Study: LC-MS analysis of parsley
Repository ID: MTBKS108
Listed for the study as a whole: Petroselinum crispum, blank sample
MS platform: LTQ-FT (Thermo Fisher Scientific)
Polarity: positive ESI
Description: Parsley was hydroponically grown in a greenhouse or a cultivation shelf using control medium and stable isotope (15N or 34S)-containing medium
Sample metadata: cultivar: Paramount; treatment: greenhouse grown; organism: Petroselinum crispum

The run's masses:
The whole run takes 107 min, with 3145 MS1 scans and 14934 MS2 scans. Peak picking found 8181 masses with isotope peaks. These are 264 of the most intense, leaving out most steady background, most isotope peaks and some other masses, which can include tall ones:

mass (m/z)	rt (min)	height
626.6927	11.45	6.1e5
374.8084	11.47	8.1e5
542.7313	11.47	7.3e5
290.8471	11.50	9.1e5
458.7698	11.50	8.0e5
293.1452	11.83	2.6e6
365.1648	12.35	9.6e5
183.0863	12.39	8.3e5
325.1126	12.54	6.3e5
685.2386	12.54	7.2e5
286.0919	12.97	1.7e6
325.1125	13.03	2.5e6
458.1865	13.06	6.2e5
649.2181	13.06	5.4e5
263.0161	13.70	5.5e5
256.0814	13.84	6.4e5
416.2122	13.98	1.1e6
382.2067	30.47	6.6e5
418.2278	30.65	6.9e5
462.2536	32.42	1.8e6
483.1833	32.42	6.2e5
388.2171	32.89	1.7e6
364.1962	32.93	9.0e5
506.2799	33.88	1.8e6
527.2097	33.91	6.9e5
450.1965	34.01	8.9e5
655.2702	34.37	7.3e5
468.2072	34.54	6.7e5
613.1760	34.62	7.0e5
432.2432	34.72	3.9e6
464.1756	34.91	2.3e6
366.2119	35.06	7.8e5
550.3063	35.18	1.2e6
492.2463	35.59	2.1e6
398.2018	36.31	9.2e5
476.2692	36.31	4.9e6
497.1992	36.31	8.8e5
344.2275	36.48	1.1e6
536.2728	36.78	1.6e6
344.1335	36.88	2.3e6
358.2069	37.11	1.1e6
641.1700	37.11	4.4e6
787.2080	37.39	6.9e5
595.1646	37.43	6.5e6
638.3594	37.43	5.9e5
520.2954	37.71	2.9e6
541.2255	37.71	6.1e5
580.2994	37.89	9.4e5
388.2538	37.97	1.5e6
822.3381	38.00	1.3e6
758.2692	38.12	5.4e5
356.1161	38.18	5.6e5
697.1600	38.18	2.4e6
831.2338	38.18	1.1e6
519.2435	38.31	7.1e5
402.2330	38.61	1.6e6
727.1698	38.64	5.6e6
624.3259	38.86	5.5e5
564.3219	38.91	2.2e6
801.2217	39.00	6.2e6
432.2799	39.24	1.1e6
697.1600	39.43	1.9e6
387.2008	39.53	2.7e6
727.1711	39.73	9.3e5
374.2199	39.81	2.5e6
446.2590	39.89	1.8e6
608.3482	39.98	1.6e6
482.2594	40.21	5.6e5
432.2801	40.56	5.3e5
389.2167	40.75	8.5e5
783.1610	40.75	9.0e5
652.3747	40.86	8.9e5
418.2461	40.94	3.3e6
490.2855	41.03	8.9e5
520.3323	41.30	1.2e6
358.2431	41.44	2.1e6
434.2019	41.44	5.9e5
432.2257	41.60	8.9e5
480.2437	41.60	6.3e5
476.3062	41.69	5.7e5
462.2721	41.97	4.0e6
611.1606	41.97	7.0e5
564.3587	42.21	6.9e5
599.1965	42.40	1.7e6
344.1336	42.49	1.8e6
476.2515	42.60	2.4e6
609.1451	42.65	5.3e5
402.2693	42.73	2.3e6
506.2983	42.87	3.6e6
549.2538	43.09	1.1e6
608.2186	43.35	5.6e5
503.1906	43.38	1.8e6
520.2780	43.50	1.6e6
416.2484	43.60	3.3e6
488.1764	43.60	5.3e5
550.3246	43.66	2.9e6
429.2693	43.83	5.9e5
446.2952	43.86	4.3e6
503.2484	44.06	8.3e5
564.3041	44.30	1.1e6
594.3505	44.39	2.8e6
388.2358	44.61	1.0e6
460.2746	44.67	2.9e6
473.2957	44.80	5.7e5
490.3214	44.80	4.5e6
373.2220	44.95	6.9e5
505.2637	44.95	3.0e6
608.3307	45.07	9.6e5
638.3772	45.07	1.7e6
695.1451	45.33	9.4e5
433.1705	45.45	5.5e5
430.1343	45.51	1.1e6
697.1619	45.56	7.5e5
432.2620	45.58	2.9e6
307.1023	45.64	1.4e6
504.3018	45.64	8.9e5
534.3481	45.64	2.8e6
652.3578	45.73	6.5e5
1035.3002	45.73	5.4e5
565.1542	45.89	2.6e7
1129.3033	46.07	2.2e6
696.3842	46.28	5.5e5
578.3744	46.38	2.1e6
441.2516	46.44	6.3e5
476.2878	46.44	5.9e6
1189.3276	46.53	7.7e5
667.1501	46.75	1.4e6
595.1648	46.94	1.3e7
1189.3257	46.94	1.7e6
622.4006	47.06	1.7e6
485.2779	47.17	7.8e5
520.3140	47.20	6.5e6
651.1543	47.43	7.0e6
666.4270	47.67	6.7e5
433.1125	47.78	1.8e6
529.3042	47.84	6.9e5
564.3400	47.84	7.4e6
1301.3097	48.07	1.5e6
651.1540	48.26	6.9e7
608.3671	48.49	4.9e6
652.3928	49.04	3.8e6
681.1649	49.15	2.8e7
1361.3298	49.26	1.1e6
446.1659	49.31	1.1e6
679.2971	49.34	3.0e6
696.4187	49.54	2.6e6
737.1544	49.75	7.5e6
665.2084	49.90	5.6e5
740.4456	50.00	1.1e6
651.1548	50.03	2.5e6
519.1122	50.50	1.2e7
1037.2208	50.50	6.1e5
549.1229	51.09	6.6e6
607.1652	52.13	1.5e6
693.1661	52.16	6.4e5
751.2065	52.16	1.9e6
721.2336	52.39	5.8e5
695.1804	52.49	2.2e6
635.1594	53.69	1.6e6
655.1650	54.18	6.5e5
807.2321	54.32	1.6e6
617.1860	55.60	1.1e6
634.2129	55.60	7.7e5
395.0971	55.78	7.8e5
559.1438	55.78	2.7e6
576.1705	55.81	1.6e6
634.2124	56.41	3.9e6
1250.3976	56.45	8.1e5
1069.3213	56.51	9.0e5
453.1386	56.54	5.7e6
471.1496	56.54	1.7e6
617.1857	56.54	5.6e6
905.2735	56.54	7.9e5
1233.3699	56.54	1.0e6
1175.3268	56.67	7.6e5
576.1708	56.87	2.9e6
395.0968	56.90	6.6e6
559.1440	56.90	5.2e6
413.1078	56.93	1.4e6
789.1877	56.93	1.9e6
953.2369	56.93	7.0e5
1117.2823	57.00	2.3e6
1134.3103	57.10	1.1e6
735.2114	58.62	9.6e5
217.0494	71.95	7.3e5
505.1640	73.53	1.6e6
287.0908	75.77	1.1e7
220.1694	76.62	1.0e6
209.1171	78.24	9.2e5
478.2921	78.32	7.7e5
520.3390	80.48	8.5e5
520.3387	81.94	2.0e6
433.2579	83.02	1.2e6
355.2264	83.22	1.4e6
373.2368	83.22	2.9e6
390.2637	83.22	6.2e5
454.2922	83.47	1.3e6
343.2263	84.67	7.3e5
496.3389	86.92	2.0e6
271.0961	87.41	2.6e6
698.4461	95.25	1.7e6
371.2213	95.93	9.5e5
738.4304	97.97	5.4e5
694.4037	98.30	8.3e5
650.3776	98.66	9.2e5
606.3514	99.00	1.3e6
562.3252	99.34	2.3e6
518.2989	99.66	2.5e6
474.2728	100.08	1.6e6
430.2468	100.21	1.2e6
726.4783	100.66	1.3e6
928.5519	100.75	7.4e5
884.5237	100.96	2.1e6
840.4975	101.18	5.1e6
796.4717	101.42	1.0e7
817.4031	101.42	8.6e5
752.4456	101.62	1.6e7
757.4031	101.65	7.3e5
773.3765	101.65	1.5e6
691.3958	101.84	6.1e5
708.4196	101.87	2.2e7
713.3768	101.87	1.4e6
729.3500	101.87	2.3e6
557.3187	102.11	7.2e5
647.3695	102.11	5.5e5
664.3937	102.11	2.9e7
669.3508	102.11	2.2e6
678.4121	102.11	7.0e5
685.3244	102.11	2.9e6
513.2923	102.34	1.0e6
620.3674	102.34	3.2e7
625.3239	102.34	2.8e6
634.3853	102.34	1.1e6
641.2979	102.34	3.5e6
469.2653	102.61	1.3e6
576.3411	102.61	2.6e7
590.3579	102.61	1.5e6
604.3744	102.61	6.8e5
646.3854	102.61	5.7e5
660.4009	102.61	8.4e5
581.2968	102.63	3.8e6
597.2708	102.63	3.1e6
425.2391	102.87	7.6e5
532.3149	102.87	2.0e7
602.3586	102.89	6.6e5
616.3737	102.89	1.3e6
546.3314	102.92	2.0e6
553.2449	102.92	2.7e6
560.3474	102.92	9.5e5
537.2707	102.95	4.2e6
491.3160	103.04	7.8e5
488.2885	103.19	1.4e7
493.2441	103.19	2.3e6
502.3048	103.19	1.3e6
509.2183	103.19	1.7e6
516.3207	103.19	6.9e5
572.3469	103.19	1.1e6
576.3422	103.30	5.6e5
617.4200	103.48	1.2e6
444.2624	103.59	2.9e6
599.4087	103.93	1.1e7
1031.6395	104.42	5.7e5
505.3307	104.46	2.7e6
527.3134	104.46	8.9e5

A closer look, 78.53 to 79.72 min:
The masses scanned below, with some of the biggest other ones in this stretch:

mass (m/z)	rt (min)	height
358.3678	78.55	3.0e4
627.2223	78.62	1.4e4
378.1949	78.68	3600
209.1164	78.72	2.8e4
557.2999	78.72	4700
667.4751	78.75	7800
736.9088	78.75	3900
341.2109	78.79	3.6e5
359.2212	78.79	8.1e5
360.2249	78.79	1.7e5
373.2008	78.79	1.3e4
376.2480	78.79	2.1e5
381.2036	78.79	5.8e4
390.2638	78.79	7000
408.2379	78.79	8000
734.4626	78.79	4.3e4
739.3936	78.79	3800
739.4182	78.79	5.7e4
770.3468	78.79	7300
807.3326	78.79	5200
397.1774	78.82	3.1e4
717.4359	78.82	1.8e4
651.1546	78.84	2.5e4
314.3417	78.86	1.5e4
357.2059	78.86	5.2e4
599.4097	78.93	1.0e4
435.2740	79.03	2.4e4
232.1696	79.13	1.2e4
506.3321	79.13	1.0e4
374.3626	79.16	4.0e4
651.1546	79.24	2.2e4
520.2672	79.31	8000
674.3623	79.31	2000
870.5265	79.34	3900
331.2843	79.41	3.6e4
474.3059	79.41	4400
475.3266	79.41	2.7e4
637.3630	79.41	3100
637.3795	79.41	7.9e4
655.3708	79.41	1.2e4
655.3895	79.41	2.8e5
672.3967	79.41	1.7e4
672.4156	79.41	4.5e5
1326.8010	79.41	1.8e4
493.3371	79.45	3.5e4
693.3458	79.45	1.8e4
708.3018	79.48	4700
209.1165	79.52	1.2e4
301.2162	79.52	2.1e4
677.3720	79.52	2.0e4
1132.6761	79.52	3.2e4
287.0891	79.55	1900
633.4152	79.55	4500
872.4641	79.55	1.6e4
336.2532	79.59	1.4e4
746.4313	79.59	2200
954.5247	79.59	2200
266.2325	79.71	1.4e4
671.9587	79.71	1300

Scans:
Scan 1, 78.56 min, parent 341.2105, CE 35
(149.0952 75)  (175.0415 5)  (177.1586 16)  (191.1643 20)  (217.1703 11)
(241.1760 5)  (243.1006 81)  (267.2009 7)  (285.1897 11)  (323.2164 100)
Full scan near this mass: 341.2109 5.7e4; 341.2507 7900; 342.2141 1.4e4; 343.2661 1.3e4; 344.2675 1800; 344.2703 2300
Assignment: Best ion formula, uncertain: C22H29O3+. Estimated probability 0.61.
Peak formulas, by exact mass:
  149.0952 C10H13O+ loss of C12H16O2
  191.1643 C10H23O3+ loss of C12H6
  243.1006 C15H15O3+ loss of C7H14

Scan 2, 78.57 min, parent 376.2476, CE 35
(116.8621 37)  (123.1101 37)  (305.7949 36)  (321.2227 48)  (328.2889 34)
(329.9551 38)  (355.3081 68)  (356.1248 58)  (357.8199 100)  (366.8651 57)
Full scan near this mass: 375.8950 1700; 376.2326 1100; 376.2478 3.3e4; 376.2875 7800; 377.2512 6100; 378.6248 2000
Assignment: Best ion formula, uncertain: C22H34NO4+. Much of the strong signal is not assigned to this ion.

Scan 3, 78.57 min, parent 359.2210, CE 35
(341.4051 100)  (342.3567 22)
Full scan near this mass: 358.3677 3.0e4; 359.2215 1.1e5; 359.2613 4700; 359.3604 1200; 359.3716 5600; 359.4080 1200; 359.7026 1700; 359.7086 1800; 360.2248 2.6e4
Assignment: Composition C22H31O4+; not identified further. A better scan would help confirm this. Much of the strong signal is not assigned to this ion.

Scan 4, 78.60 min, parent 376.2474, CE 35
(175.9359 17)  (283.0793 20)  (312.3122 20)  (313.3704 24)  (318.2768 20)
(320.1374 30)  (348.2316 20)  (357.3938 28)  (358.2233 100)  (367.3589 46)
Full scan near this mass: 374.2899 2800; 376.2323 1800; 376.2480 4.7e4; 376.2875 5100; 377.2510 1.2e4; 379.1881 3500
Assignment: Composition C22H34NO4+; not identified further. This ion alone may not settle the call. Much of the strong signal is not assigned to this ion.

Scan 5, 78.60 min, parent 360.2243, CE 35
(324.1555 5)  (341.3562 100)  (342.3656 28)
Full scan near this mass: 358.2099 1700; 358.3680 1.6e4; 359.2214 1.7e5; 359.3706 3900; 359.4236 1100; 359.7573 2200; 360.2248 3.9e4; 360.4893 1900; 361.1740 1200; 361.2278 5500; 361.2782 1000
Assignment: Best ion formula, uncertain: C22H31O4+. The selected precursor is its M+1 isotope peak.

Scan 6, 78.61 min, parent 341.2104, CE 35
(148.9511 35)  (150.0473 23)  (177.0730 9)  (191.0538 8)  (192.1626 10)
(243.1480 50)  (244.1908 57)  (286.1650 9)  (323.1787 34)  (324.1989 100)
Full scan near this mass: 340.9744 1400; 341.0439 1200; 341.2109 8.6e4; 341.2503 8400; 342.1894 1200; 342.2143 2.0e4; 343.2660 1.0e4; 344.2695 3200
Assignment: Composition C22H29O3+; not identified further. This ion alone may not settle the call. Much of the strong signal is not assigned to this ion.

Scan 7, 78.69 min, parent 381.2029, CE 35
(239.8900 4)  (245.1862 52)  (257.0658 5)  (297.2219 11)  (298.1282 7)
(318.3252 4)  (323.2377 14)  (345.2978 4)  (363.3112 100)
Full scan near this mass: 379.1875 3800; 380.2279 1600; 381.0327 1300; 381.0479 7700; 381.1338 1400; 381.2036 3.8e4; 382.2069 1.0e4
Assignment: Comes out with scan 2, and together they fit one molecule, C22H30O4, as [M+NH4]+ there and [M+Na]+ here. So this ion is probably C22H30NaO4+.

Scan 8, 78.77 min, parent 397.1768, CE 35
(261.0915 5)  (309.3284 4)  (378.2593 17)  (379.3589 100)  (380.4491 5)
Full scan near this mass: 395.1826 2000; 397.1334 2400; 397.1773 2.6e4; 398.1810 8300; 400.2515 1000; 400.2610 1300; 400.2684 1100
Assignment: This mass peaks at the same time as that of scan 2, and the two masses fit one molecule, C22H30O4, as [M+NH4]+ there and [M+K]+ here. The ion is then C22H30KO4+.

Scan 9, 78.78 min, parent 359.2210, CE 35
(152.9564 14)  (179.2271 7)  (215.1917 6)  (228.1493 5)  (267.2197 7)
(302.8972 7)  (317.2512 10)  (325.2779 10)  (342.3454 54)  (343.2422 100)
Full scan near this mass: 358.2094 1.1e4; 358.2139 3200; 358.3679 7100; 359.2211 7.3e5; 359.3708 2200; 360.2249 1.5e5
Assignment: Composition C22H31O4+; not identified further. A better scan would help confirm this. Much of the strong signal is not assigned to this ion.

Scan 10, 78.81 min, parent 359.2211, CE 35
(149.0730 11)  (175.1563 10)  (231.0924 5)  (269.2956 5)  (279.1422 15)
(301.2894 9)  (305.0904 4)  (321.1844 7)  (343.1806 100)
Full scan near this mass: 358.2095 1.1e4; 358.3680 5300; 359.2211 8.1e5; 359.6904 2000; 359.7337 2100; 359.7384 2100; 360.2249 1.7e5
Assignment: Composition C22H31O4+; not identified further. A better scan would help confirm this. Much of the strong signal is not assigned to this ion.

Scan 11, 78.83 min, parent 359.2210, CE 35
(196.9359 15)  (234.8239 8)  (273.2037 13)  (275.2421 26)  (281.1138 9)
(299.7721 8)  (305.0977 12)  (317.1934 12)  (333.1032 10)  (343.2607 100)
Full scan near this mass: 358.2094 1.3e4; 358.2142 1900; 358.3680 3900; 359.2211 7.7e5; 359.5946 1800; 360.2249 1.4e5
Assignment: Best ion formula, uncertain: C22H31O4+. This ion alone may not settle the call. Much of the strong signal is not assigned to this ion.

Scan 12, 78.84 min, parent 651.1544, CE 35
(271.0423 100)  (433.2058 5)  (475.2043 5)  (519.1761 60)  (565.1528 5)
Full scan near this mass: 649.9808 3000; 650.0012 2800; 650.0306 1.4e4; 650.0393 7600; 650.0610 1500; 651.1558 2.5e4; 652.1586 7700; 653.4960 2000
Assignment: Composition C29H31O17+; not identified further. A better scan would help confirm this.

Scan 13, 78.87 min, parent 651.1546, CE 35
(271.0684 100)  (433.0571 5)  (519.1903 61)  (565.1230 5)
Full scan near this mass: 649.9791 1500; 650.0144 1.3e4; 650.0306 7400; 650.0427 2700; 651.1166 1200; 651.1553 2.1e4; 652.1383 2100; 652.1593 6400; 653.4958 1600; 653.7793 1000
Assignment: Composition C29H31O17+; not identified further. A better scan would help confirm this.

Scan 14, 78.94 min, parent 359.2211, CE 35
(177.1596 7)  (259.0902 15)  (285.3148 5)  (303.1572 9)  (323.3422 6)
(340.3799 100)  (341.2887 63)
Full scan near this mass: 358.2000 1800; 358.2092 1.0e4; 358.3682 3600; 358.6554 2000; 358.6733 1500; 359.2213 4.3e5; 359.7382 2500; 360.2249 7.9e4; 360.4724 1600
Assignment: Composition C22H31O4+; not identified further. A better scan would help confirm this. Much of the strong signal is not assigned to this ion.

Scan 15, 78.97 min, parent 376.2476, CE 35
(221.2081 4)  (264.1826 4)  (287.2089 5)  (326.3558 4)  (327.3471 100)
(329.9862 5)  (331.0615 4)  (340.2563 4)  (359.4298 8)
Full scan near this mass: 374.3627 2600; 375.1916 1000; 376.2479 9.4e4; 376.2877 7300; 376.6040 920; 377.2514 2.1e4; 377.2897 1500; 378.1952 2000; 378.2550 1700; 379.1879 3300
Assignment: Composition C22H34NO4+; not identified further. This ion alone may not settle the call. Much of the strong signal is not assigned to this ion.

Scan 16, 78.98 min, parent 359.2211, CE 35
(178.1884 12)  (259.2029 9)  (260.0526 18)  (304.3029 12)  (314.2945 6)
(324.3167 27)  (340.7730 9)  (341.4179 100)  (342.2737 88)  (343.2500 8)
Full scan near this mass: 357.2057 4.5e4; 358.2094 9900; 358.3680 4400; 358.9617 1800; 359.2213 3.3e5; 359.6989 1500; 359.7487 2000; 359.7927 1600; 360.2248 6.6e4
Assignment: Best ion formula, uncertain: C22H31O4+. Much of the strong signal is not assigned to this ion.

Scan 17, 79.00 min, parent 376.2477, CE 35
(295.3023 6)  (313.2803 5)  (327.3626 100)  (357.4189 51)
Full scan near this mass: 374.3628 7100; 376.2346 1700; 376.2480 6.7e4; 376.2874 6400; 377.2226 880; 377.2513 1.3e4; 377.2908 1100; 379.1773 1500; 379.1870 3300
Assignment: Best ion formula, uncertain: C22H34NO4+. Much of the strong signal is not assigned to this ion.

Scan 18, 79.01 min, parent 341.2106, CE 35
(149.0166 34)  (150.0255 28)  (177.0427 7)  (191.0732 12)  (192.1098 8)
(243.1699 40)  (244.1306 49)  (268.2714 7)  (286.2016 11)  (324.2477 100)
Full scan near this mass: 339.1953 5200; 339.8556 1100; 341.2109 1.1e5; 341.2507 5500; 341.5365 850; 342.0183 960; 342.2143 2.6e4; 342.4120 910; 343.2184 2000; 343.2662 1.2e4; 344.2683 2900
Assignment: Composition C22H29O3+; not identified further. A better scan would help confirm this. Much of the strong signal is not assigned to this ion.

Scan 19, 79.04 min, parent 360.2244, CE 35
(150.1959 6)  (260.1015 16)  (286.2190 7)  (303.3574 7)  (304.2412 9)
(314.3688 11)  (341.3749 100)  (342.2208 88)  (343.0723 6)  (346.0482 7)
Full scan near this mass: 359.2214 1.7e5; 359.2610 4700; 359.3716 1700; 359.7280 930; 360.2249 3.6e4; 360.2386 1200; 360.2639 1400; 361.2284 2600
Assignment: Best ion formula, uncertain: C22H31O4+. The selected precursor is its M+1 isotope peak.

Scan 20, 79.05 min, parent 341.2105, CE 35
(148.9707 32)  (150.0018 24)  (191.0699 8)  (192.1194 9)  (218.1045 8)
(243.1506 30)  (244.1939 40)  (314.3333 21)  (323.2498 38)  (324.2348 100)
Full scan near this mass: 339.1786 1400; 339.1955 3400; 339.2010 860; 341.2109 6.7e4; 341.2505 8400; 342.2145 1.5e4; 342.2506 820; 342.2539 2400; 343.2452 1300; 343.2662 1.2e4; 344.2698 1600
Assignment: Composition C22H29O3+; not identified further. A better scan would help confirm this. Much of the strong signal is not assigned to this ion.

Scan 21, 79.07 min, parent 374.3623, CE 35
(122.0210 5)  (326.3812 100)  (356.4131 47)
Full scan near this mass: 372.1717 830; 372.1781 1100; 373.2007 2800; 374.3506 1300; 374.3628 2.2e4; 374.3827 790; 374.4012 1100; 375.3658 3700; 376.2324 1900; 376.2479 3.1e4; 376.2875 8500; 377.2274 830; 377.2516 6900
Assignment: Composition C22H48NO3+; not identified further. A better scan would help confirm this.

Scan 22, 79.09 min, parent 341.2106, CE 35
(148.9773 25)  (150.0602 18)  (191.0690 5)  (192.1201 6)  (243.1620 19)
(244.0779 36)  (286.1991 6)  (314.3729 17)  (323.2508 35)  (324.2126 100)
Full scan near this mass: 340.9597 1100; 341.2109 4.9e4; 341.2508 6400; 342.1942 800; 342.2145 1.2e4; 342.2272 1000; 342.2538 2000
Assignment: Composition C22H29O3+; not identified further. A better scan would help confirm this. Much of the strong signal is not assigned to this ion.

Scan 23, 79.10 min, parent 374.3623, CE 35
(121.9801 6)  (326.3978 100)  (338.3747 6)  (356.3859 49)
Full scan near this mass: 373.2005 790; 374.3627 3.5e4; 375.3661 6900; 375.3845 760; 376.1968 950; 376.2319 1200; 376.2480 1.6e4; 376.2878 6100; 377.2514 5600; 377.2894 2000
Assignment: Composition C22H48NO3+; not identified further. A better scan would help confirm this. Much of the strong signal is not assigned to this ion.

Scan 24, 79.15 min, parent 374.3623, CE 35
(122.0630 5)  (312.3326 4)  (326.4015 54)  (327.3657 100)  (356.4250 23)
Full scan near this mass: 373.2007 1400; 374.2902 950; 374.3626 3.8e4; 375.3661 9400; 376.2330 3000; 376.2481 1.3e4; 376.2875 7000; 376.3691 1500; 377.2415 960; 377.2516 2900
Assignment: Composition C22H48NO3+; not identified further. A better scan would help confirm this. Much of the strong signal is not assigned to this ion.

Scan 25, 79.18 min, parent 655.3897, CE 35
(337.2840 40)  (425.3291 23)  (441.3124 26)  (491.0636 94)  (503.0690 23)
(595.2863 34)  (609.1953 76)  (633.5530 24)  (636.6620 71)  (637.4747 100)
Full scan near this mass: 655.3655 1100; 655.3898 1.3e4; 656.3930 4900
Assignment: Best ion formula, uncertain: C31H59O14+. This ion alone may not settle the call. Much of the strong signal is not assigned to this ion.

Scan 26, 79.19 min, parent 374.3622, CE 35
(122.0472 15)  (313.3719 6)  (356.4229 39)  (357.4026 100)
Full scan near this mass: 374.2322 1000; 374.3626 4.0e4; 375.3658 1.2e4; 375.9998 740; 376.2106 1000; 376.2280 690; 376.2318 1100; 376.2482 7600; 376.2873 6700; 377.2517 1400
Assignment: Composition C22H48NO3+; not identified further. A better scan would help confirm this. Much of the strong signal is not assigned to this ion.

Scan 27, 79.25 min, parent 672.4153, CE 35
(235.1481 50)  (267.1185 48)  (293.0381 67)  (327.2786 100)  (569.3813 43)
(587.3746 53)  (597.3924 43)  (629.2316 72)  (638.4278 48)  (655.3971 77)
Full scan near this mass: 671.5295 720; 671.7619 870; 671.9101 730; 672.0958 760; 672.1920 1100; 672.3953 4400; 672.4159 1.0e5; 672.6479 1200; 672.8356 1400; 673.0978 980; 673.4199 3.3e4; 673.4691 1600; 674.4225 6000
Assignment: Comes out with scan 25, and the two masses fit one molecule, C31H58O14, as [M+H]+ there and [M+NH4]+ here. Going by this scan only: Neutral losses: H2S to 638.4278.

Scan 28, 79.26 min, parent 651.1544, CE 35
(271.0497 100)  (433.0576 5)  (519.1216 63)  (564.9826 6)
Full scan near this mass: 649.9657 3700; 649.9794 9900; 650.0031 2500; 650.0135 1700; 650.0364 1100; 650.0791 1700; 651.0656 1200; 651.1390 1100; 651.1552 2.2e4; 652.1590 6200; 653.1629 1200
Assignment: Composition C29H31O17+; not identified further. A better scan would help confirm this. Much of the strong signal is not assigned to this ion.

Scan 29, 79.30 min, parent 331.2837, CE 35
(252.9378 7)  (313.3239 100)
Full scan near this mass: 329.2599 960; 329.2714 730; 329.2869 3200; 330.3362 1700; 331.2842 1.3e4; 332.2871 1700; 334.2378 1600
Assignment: Best ion formula, uncertain: C19H39O4+. A better scan would help confirm this. Much of the strong signal is not assigned to this ion.

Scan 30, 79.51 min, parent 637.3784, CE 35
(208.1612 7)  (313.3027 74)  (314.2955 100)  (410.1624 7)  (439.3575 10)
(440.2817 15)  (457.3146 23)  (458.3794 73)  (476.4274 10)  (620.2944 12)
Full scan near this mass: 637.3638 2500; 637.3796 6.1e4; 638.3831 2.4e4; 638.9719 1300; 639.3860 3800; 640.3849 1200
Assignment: Best ion formula, uncertain: C31H57O13+. A better scan would help confirm this.

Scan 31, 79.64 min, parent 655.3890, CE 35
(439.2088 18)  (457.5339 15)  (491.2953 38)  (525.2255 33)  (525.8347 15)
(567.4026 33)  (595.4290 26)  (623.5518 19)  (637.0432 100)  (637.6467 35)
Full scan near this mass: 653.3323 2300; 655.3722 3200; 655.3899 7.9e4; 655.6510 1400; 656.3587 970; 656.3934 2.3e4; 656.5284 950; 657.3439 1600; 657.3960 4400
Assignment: Best ion formula, uncertain: C31H59O14+. This ion alone may not settle the call. Much of the strong signal is not assigned to this ion.

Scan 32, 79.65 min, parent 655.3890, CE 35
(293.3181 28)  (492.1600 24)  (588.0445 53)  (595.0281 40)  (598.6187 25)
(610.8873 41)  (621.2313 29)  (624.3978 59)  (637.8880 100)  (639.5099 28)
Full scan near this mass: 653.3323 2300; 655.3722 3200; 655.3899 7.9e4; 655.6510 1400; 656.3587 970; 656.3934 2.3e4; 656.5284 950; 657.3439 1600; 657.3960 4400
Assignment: Best ion formula, uncertain: C31H59O14+. This ion alone may not settle the call. Much of the strong signal is not assigned to this ion.

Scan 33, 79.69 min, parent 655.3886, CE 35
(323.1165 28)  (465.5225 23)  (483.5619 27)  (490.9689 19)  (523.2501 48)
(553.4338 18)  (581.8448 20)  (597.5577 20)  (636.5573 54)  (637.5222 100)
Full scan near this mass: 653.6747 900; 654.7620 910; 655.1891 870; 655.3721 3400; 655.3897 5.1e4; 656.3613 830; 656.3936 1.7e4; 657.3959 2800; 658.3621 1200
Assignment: Best ion formula, uncertain: C31H59O14+. This ion alone may not settle the call. Much of the strong signal is not assigned to this ion.

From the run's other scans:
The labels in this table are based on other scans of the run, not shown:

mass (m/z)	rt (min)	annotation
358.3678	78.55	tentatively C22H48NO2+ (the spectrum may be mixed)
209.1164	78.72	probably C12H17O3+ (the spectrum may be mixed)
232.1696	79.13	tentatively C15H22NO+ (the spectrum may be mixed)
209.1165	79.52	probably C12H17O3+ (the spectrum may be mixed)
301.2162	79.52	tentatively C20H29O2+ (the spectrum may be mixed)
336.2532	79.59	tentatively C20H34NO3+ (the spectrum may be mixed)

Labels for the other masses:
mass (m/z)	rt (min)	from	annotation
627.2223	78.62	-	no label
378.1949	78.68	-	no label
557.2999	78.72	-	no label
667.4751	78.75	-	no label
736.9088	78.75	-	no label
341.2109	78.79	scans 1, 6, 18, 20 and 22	tentatively C22H29O3+
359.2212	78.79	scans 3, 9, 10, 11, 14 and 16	probably C22H31O4+ (the spectrum may be mixed), which with 381.2036, 397.1774, 717.4359, 739.4182 and 734.4626 fits [M+H]+ of C22H30O4
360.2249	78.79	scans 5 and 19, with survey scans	probably an isotope peak of 359.2212
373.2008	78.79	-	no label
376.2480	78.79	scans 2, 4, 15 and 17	tentatively C22H34NO4+ (the spectrum may be mixed)
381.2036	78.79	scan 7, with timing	probably [M+Na]+ of the molecule that gives 359.2212 (C22H30O4)
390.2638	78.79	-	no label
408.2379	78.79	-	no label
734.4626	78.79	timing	probably [2M+NH4]+ of the molecule that gives 359.2212 (C22H30O4)
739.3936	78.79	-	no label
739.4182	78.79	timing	probably [2M+Na]+ of the molecule that gives 359.2212 (C22H30O4)
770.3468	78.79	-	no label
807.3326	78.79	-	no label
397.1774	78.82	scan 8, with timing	probably [M+K]+ of the molecule that gives 359.2212 (C22H30O4)
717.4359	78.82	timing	probably [2M+H]+ of the molecule that gives 359.2212 (C22H30O4)
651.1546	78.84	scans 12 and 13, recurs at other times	probably C29H31O17+ (perhaps background, or a peak's tail)
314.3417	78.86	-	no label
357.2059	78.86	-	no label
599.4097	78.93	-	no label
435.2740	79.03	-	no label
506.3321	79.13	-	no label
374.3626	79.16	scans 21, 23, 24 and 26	probably C22H48NO3+
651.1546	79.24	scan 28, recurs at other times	probably C29H31O17+ (the spectrum may be mixed) (perhaps background, or a peak's tail)
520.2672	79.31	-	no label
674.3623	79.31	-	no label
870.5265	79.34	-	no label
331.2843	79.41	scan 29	tentatively C19H39O4+ (the spectrum may be mixed)
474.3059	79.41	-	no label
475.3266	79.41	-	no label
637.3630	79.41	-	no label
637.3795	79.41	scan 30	tentatively C31H57O13+
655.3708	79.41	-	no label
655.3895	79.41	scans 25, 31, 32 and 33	tentatively C31H59O14+ (the spectrum may be mixed), which with 672.4156, 693.3458 and 1326.8010 fits [M+H]+ of C31H58O14
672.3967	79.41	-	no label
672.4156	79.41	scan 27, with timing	probably [M+NH4]+ of the molecule that gives 655.3895 (tentatively C31H58O14)
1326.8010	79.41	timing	probably [2M+NH4]+ of the molecule that gives 655.3895 (tentatively C31H58O14)
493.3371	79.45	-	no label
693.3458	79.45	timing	probably [M+K]+ of the molecule that gives 655.3895 (tentatively C31H58O14)
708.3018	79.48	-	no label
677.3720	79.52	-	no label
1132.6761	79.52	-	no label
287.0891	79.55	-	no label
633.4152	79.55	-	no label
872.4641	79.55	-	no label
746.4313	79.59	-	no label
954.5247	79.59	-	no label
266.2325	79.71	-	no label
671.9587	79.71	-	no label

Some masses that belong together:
- At 78.79 min, 6 masses probably come from one molecule, C22H30O4: 359.2212 [M+H]+, 381.2036 [M+Na]+, 397.1774 [M+K]+, 717.4359 [2M+H]+, 739.4182 [2M+Na]+ and 734.4626 [2M+NH4]+.
- At 79.41 min, 4 masses probably come from one molecule, C31H58O14: 655.3895 [M+H]+, 672.4156 [M+NH4]+, 693.3458 [M+K]+ and 1326.8010 [2M+NH4]+.